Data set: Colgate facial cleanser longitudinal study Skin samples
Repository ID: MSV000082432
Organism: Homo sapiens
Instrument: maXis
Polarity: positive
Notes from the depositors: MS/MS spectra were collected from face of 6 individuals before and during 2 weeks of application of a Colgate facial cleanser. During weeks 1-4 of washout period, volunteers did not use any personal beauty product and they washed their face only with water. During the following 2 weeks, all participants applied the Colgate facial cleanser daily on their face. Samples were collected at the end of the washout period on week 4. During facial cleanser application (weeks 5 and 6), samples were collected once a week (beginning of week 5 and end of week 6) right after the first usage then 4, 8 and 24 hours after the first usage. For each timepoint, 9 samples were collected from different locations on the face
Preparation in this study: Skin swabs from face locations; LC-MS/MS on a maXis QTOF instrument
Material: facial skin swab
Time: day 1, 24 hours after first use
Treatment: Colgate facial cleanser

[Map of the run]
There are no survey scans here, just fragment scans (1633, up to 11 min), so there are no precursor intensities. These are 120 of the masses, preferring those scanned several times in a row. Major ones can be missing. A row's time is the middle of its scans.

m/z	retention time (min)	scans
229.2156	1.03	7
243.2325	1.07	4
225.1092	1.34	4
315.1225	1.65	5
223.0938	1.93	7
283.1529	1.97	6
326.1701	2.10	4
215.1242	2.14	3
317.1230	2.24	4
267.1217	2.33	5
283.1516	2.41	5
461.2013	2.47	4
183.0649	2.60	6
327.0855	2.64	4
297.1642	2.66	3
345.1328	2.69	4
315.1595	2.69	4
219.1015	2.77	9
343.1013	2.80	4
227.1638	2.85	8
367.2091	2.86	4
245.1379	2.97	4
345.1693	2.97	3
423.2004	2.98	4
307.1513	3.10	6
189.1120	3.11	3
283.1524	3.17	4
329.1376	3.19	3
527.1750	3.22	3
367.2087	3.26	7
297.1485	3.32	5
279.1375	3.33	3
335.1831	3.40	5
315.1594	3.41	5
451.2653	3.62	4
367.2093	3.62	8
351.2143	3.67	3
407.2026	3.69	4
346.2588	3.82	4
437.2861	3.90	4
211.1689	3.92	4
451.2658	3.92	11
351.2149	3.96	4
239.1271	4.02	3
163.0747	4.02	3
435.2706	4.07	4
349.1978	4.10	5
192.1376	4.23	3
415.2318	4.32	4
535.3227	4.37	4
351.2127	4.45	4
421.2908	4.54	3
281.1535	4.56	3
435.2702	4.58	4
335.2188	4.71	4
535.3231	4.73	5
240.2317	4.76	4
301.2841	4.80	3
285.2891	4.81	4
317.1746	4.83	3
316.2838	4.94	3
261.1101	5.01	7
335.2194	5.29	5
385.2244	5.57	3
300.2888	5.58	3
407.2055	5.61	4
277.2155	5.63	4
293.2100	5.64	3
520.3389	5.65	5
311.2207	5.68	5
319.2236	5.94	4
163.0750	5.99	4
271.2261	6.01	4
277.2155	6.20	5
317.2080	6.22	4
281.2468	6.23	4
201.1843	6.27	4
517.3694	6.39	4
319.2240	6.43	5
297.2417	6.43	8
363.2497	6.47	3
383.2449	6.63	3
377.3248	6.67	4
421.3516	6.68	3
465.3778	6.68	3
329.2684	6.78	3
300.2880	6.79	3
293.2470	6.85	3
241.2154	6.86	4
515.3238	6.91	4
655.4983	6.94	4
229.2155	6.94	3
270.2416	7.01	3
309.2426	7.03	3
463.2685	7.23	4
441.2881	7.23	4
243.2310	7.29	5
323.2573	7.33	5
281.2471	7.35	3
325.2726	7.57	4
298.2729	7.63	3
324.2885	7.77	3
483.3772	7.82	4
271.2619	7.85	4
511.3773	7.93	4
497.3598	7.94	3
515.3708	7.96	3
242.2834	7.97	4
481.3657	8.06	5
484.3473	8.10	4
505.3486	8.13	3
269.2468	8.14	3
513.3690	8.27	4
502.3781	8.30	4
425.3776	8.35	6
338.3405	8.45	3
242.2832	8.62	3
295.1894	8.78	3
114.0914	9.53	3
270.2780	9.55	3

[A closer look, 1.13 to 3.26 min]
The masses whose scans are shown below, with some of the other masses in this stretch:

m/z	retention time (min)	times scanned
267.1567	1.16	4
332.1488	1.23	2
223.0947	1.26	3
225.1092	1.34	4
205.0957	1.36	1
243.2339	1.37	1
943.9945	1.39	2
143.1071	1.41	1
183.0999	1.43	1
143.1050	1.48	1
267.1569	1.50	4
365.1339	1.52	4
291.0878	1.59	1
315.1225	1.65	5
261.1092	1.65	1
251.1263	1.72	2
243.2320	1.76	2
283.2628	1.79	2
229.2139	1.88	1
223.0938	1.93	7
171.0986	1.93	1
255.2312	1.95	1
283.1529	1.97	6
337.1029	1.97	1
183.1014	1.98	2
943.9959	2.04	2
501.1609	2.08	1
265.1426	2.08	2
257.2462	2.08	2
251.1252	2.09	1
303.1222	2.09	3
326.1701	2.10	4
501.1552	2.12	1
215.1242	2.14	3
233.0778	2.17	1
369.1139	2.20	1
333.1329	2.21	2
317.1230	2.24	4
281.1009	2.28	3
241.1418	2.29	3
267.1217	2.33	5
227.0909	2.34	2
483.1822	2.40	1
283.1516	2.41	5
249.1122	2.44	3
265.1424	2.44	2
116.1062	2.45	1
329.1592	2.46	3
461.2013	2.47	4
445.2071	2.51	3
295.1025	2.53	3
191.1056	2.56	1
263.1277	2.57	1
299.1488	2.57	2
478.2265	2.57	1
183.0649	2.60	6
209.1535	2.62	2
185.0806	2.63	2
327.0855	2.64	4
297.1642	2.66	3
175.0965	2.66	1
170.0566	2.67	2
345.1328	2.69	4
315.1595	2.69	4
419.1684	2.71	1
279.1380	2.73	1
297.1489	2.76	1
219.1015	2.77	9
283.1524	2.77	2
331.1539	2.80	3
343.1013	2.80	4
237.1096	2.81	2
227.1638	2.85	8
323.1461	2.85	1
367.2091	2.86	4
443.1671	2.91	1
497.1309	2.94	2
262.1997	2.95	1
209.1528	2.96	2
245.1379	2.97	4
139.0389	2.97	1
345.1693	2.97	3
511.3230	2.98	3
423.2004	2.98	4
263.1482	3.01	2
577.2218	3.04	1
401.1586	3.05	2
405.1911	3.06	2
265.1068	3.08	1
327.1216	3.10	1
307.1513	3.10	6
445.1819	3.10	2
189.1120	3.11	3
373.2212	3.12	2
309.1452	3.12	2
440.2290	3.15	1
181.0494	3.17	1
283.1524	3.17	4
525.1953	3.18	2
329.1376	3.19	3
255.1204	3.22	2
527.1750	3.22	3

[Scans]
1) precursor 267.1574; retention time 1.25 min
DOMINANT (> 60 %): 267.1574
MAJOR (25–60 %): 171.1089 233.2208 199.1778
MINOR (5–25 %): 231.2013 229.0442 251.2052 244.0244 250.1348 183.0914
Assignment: Composition C15H23O4+; not identified further. This scan alone may not settle the call. Some main peaks are unassigned, so the spectrum may be mixed.

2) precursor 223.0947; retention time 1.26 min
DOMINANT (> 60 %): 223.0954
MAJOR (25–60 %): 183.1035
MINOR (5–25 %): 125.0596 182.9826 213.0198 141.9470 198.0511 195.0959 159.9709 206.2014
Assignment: Ion formula probably C10H16NaO4+. This scan alone may not settle the call.

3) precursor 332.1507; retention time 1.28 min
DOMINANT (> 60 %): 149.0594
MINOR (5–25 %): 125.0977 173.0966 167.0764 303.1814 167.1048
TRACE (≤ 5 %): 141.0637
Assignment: Composition C18H22NO5+; not identified further. This scan alone may not settle the call.
Peaks:
  149.0594: C9H9O2+
  173.0966: C12H13O+

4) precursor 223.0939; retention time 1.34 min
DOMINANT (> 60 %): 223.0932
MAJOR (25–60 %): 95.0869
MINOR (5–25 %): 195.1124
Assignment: Ion formula probably C10H16NaO4+. This scan alone may not settle the call.

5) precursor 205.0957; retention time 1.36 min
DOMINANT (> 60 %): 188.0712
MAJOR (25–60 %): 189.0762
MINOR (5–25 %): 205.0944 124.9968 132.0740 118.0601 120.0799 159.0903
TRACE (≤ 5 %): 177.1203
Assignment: [M+H]+ of C11H12N2O2, probably Tryptophan, NC(Cc1c[nH]c2ccccc12)C(=O)O. This scan alone may not settle the call.
Structure candidates for C11H12N2O2 [M+H]+, most likely first:
  Tryptophan, NC(Cc1c[nH]c2ccccc12)C(=O)O 0.71
  other 0.29
Peaks:
  120.0799: C8H10N+
  159.0903: C10H11N2+ tryptophan immonium
  188.0712: C11H10NO2+

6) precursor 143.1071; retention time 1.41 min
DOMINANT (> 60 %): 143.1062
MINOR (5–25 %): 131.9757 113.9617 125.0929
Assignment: C8H15O2+; most likely C8H14O2 as [M+H]+. No structure assigned.

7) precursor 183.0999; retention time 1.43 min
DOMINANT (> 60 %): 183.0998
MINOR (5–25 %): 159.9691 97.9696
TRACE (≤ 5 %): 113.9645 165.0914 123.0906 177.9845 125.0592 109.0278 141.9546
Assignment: Ion formula probably C10H15O3+. This scan alone may not settle the call.

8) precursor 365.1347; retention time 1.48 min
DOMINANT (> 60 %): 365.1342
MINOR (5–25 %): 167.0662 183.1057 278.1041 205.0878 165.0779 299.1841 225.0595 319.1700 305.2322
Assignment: Ion formula probably C20H22NaO5+. Another ion of the same compound would help confirm this.

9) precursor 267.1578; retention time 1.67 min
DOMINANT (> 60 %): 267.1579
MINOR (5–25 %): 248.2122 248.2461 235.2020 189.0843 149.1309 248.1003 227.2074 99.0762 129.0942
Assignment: Ion formula probably C15H23O4+. This scan alone may not settle the call.

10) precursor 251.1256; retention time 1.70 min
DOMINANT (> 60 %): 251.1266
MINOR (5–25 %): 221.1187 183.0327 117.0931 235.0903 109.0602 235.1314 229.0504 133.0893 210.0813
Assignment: Ion formula probably C12H20NaO4+. This scan alone may not settle the call.

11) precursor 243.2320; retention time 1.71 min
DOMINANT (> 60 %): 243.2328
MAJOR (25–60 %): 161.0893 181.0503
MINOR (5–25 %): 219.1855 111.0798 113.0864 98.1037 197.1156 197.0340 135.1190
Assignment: Ion formula probably C15H31O2+. This scan alone may not settle the call.

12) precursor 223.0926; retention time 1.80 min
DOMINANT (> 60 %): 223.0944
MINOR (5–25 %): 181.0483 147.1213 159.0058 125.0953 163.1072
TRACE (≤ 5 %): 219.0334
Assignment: Ion formula probably C10H16NaO4+. This scan alone may not settle the call.

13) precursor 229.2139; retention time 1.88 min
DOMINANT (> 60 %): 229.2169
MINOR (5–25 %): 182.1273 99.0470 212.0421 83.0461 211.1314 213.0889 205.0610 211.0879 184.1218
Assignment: Ion formula probably C14H29O2+. This scan alone may not settle the call.

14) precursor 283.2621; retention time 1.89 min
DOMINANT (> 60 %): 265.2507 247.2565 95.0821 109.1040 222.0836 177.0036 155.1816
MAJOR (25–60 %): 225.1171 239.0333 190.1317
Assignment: C18H35O2+; most likely C18H34O2 as [M+H]+. No structure assigned. Some main peaks are unassigned, so the spectrum may be mixed.

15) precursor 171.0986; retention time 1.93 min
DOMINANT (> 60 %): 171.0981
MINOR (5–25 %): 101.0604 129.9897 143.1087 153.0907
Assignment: Ion formula probably C7H16NaO3+. This scan alone may not settle the call.

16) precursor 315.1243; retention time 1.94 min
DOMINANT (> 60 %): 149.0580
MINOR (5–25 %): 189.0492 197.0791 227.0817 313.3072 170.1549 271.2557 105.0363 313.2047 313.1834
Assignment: Ion formula probably C18H19O5+. This scan alone may not settle the call. Some main peaks are unassigned, so the spectrum may be mixed.

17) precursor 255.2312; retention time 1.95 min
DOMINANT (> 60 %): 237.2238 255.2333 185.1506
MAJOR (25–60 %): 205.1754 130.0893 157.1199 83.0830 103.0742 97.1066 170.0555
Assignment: Composition C16H31O2+; not identified further. Some main peaks are unassigned, so the spectrum may be mixed.

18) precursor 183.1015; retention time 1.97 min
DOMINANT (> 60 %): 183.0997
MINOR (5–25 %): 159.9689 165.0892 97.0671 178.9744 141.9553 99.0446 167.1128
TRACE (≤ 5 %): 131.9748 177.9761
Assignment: C10H15O3+; most likely C10H14O3 as [M+H]+. No structure assigned.

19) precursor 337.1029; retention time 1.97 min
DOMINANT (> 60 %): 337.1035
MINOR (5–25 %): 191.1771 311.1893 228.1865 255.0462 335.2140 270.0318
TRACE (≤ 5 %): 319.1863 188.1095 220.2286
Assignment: Ion formula probably C18H18NaO5+. Another ion of the same compound would help confirm this.

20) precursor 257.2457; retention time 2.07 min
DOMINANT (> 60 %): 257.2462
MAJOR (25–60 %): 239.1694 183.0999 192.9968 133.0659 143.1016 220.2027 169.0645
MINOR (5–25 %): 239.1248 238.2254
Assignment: Ion formula probably C16H33O2+. This scan alone may not settle the call. Some main peaks are unassigned, so the spectrum may be mixed.

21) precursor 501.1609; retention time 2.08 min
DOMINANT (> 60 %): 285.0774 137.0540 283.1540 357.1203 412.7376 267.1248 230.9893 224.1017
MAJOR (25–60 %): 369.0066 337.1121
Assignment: Ion formula probably C20H30NaO13+. This scan alone may not settle the call.
Peaks:
  283.1540: C15H23O5+
  357.1203: C16H21O9+

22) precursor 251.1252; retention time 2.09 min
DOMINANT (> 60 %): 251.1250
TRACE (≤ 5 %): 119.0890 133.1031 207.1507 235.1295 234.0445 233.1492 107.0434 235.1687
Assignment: Ion formula probably C12H20NaO4+. This scan alone may not settle the call.

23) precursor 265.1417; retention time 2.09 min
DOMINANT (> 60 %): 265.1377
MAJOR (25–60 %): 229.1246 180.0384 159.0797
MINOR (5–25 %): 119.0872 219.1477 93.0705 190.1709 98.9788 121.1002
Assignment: Low-mass fragments fit 93.0705 C7H9+.

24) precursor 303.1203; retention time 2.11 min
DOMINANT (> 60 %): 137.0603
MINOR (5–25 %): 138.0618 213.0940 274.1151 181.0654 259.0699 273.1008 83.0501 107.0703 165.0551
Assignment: C17H19O5+; most likely C17H18O5 as [M+H]+. No structure assigned. This scan alone may not settle the call.
Peaks:
  83.0501: C5H7O+
  107.0703: C4H11O3+
  137.0603: C8H9O2+
  165.0551: C9H9O3+
  181.0654: C13H9O+

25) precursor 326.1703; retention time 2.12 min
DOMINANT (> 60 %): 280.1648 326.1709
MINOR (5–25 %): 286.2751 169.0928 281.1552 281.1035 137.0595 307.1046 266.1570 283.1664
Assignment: Ion formula probably C15H24N3O5+. This scan alone may not settle the call.

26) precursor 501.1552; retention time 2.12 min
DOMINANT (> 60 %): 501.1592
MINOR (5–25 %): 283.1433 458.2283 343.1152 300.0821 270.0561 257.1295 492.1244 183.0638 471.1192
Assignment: Ion formula probably C20H30NaO13+. This scan alone may not settle the call.

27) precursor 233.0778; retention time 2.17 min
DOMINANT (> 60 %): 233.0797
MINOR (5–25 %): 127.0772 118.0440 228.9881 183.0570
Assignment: Ion formula probably C11H14NaO4+. This scan alone may not settle the call.

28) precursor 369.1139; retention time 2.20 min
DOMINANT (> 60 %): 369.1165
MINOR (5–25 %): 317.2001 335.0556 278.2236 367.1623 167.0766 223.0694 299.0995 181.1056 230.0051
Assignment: Ion formula probably C15H22NaO9+. Another ion of the same compound would help confirm this.

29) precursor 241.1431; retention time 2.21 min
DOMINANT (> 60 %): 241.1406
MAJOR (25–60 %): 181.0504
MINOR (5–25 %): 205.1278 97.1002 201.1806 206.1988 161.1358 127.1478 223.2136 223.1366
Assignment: Low-mass fragments fit 127.1478 C9H19+, 97.1002 C7H13+.

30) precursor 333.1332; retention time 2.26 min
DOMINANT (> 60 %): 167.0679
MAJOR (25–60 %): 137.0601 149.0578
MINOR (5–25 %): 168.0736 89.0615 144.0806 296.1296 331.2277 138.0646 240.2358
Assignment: Composition C18H21O6+; not identified further. Some main peaks are unassigned, so the spectrum may be mixed.

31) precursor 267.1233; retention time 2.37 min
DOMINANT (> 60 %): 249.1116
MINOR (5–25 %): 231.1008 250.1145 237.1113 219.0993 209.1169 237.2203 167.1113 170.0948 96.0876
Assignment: Ion formula probably C14H19O5+.
Peaks:
  209.1169: C12H17O3+
  231.1008: C14H15O3+
  237.1113: C13H17O4+
  249.1116: C14H17O4+

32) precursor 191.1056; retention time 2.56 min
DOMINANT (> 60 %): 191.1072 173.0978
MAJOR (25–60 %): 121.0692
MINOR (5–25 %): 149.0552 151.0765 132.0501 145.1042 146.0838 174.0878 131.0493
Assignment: C12H15O2+; most likely C12H14O2 as [M+H]+. No structure assigned.

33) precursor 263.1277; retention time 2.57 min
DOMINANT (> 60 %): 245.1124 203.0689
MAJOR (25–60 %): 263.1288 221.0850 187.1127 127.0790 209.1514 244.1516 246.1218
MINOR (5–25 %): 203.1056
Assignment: Composition C15H19O4+; not identified further. May be an in-source fragment. Some main peaks are unassigned, so the spectrum may be mixed.

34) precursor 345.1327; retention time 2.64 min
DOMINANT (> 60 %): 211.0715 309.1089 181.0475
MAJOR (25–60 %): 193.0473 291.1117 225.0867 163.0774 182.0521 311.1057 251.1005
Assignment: Composition C19H21O6+; not identified further. This scan alone may not settle the call. Some main peaks are unassigned, so the spectrum may be mixed.

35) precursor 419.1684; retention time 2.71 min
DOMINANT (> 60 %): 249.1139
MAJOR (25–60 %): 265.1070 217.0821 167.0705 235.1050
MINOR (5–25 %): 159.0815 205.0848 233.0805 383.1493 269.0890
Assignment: Composition C22H27O8+; not identified further. This scan alone may not settle the call.

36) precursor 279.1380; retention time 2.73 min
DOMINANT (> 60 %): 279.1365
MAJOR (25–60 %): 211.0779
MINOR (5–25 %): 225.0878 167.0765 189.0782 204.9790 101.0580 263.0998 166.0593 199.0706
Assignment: Ion formula probably C19H19O2+. May be an in-source fragment.

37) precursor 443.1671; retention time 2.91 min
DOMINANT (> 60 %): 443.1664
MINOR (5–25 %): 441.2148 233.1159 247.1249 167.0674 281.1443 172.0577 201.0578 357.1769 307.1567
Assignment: Ion formula probably C22H28NaO8+. This scan alone may not settle the call.

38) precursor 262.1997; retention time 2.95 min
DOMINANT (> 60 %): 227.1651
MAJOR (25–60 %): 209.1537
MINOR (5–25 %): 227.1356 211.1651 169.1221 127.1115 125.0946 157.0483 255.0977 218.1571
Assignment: Ion formula probably C13H28NO4+.
Peaks:
  125.0946: C8H13O+
  127.1115: C8H15O+
  169.1221: C10H17O2+
  209.1537: C13H21O2+
  227.1651: C13H23O3+

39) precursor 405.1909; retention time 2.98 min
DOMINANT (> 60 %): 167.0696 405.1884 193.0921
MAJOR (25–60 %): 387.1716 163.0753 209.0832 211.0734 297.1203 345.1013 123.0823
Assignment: Composition C22H29O7+; not identified further. This scan alone may not settle the call. Some main peaks are unassigned, so the spectrum may be mixed.

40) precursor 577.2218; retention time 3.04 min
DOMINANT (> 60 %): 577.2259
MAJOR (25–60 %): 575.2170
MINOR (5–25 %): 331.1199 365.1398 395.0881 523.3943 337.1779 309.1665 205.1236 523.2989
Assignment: Ion formula probably C27H38NaO12+. This scan alone may not settle the call.
Structure candidates for C27H38O12 [M+Na]+, most likely first:
  Ssioriside, COc1cc(CC(CO)C(COC2OCC(O)C(O)C2O)Cc2cc(OC)c(O)c(OC)c2)cc(OC)c1O 0.24
  other 0.76
Peaks:
  205.1236: C13H17O2+
  309.1665: C15H26NaO5+
  365.1398: C13H26NaO10+
  577.2259: C27H38NaO12+ precursor

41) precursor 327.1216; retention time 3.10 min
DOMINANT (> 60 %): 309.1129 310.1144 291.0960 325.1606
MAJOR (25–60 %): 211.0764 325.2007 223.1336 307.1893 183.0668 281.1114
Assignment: C19H19O5+; most likely C19H18O5 as [M+H]+. No structure assigned. Some main peaks are unassigned, so the spectrum may be mixed.

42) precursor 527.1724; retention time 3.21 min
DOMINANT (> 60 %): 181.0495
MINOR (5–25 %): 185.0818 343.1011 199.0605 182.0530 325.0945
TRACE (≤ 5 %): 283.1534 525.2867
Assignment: Tentatively COc1cc(C(=O)OCC2OC(Oc3cc(OC)c(OC)c(OC)c3)C(O)C(O)C2O)cc(OC)c1O or a related isomer (C24H30O13, [M+H]+). Likely class: Tannins.
Structure candidates for C24H30O13 [M+H]+, most likely first:
  COc1cc(C(=O)OCC2OC(Oc3cc(OC)c(OC)c(OC)c3)C(O)C(O)C2O)cc(OC)c1O 0.12
  COc1cc(OC)c(OC2OC(COC(=O)c3cc(OC)c(O)c(OC)c3)C(O)C(O)C2O)c(OC)c1 (in silico) 0.04
  other 0.84
Peaks:
  181.0495: C9H9O4+
  185.0818: C9H13O4+
  199.0605: C9H11O5+
  343.1011: C15H19O9+

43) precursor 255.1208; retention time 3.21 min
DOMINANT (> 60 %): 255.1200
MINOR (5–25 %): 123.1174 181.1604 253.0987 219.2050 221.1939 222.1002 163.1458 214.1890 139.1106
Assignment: Composition C11H20NaO5+; not identified further. Another ion of the same compound would help confirm this.

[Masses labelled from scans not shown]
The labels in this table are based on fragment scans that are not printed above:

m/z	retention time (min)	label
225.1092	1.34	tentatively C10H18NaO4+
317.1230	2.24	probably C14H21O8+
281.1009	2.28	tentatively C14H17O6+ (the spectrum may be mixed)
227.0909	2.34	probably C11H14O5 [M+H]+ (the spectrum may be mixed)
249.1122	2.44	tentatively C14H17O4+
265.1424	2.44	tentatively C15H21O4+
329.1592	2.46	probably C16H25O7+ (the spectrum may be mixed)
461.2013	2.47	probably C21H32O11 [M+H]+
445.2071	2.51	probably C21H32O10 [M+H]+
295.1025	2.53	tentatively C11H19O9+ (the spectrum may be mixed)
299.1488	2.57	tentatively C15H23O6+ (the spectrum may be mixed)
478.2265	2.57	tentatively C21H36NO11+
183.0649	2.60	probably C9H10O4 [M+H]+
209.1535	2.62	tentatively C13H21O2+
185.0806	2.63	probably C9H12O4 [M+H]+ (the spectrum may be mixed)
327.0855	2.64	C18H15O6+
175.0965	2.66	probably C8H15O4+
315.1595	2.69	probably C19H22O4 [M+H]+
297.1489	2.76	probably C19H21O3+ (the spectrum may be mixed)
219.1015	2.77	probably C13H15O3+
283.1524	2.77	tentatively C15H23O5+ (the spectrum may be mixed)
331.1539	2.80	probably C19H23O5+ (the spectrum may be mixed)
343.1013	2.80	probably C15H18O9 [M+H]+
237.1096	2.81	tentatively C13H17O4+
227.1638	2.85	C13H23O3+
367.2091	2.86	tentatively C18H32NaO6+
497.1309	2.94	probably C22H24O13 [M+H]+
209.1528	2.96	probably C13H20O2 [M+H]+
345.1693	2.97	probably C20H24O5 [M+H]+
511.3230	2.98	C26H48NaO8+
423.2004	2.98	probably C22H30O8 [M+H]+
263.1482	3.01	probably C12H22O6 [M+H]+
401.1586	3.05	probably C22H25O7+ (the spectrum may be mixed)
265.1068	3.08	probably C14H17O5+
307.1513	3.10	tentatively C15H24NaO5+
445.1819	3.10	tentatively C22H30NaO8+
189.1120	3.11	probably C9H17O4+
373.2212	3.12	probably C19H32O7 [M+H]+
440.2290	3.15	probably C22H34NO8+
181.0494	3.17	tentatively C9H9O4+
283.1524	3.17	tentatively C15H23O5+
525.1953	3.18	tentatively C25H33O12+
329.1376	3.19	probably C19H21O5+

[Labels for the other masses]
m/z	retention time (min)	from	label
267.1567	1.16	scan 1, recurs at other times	probably C15H23O4+ (the spectrum may be mixed) (perhaps background, or a peak's tail)
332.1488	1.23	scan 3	probably C18H22NO5+
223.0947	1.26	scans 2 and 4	tentatively C10H16NaO4+
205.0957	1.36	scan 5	likely Tryptophan, C11H12N2O2 [M+H]+
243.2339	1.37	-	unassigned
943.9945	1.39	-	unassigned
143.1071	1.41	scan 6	probably C8H14O2 [M+H]+
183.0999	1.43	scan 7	tentatively C10H15O3+
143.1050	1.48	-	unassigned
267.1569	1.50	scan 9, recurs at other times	tentatively C15H23O4+ (perhaps background, or a peak's tail)
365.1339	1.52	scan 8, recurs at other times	tentatively C20H22NaO5+ (perhaps background, or a peak's tail)
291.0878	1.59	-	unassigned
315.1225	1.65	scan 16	tentatively C18H19O5+ (the spectrum may be mixed)
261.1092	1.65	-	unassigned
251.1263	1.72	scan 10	tentatively C12H20NaO4+
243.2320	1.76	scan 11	tentatively C15H31O2+
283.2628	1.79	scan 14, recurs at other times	probably C18H34O2 [M+H]+ (the spectrum may be mixed) (perhaps background, or a peak's tail)
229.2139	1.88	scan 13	tentatively C14H29O2+
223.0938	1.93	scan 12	tentatively C10H16NaO4+
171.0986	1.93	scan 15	tentatively C7H16NaO3+
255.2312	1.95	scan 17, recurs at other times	probably C16H31O2+ (the spectrum may be mixed) (perhaps background, or a peak's tail)
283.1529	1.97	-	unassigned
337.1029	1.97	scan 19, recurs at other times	tentatively C18H18NaO5+ (perhaps background, or a peak's tail)
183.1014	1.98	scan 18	probably C10H14O3 [M+H]+
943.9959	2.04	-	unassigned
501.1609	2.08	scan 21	tentatively C20H30NaO13+
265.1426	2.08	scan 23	unassigned
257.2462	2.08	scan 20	tentatively C16H33O2+ (the spectrum may be mixed)
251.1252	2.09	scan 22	tentatively C12H20NaO4+
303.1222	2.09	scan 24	probably C17H18O5 [M+H]+
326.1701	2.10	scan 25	tentatively C15H24N3O5+
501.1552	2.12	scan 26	tentatively C20H30NaO13+
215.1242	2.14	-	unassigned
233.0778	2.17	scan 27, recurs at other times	tentatively C11H14NaO4+ (perhaps background, or a peak's tail)
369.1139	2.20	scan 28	tentatively C15H22NaO9+
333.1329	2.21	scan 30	probably C18H21O6+ (the spectrum may be mixed)
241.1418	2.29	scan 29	unassigned
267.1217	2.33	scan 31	tentatively C14H19O5+
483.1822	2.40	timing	probably [M+Na]+ of the molecule that gives 461.2013 (C21H32O11)
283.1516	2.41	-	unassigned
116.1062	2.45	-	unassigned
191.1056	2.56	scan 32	probably C12H14O2 [M+H]+
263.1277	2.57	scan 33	probably C15H19O4+ (the spectrum may be mixed)
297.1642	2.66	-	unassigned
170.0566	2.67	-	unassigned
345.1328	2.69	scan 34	probably C19H21O6+ (the spectrum may be mixed)
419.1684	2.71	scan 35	probably C22H27O8+
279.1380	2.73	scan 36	tentatively C19H19O2+
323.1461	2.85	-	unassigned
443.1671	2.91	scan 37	tentatively C22H28NaO8+
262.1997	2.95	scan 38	tentatively C13H28NO4+
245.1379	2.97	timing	probably [M+H-H2O]+ of the molecule that gives 263.1482 (C12H22O6)
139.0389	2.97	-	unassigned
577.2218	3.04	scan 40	tentatively C27H38NaO12+
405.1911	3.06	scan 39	probably C22H29O7+ (the spectrum may be mixed)
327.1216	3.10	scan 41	probably C19H18O5 [M+H]+ (the spectrum may be mixed)
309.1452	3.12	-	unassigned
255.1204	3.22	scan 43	probably C11H20NaO5+
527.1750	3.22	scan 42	tentatively COc1cc(C(=O)OCC2OC(Oc3cc(OC)c(OC)c(OC)c3)C(O)C(O)C2O)cc(OC)c1O or an isomer, C24H30O13 [M+H]+

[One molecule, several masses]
- At 2.47 min, 2 masses probably come from one molecule, C21H32O11: 461.2013 [M+H]+ and 483.1822 [M+Na]+.
- At 3.01 min, 2 masses probably come from one molecule, C12H22O6: 263.1482 [M+H]+ and 245.1379 [M+H-H2O]+.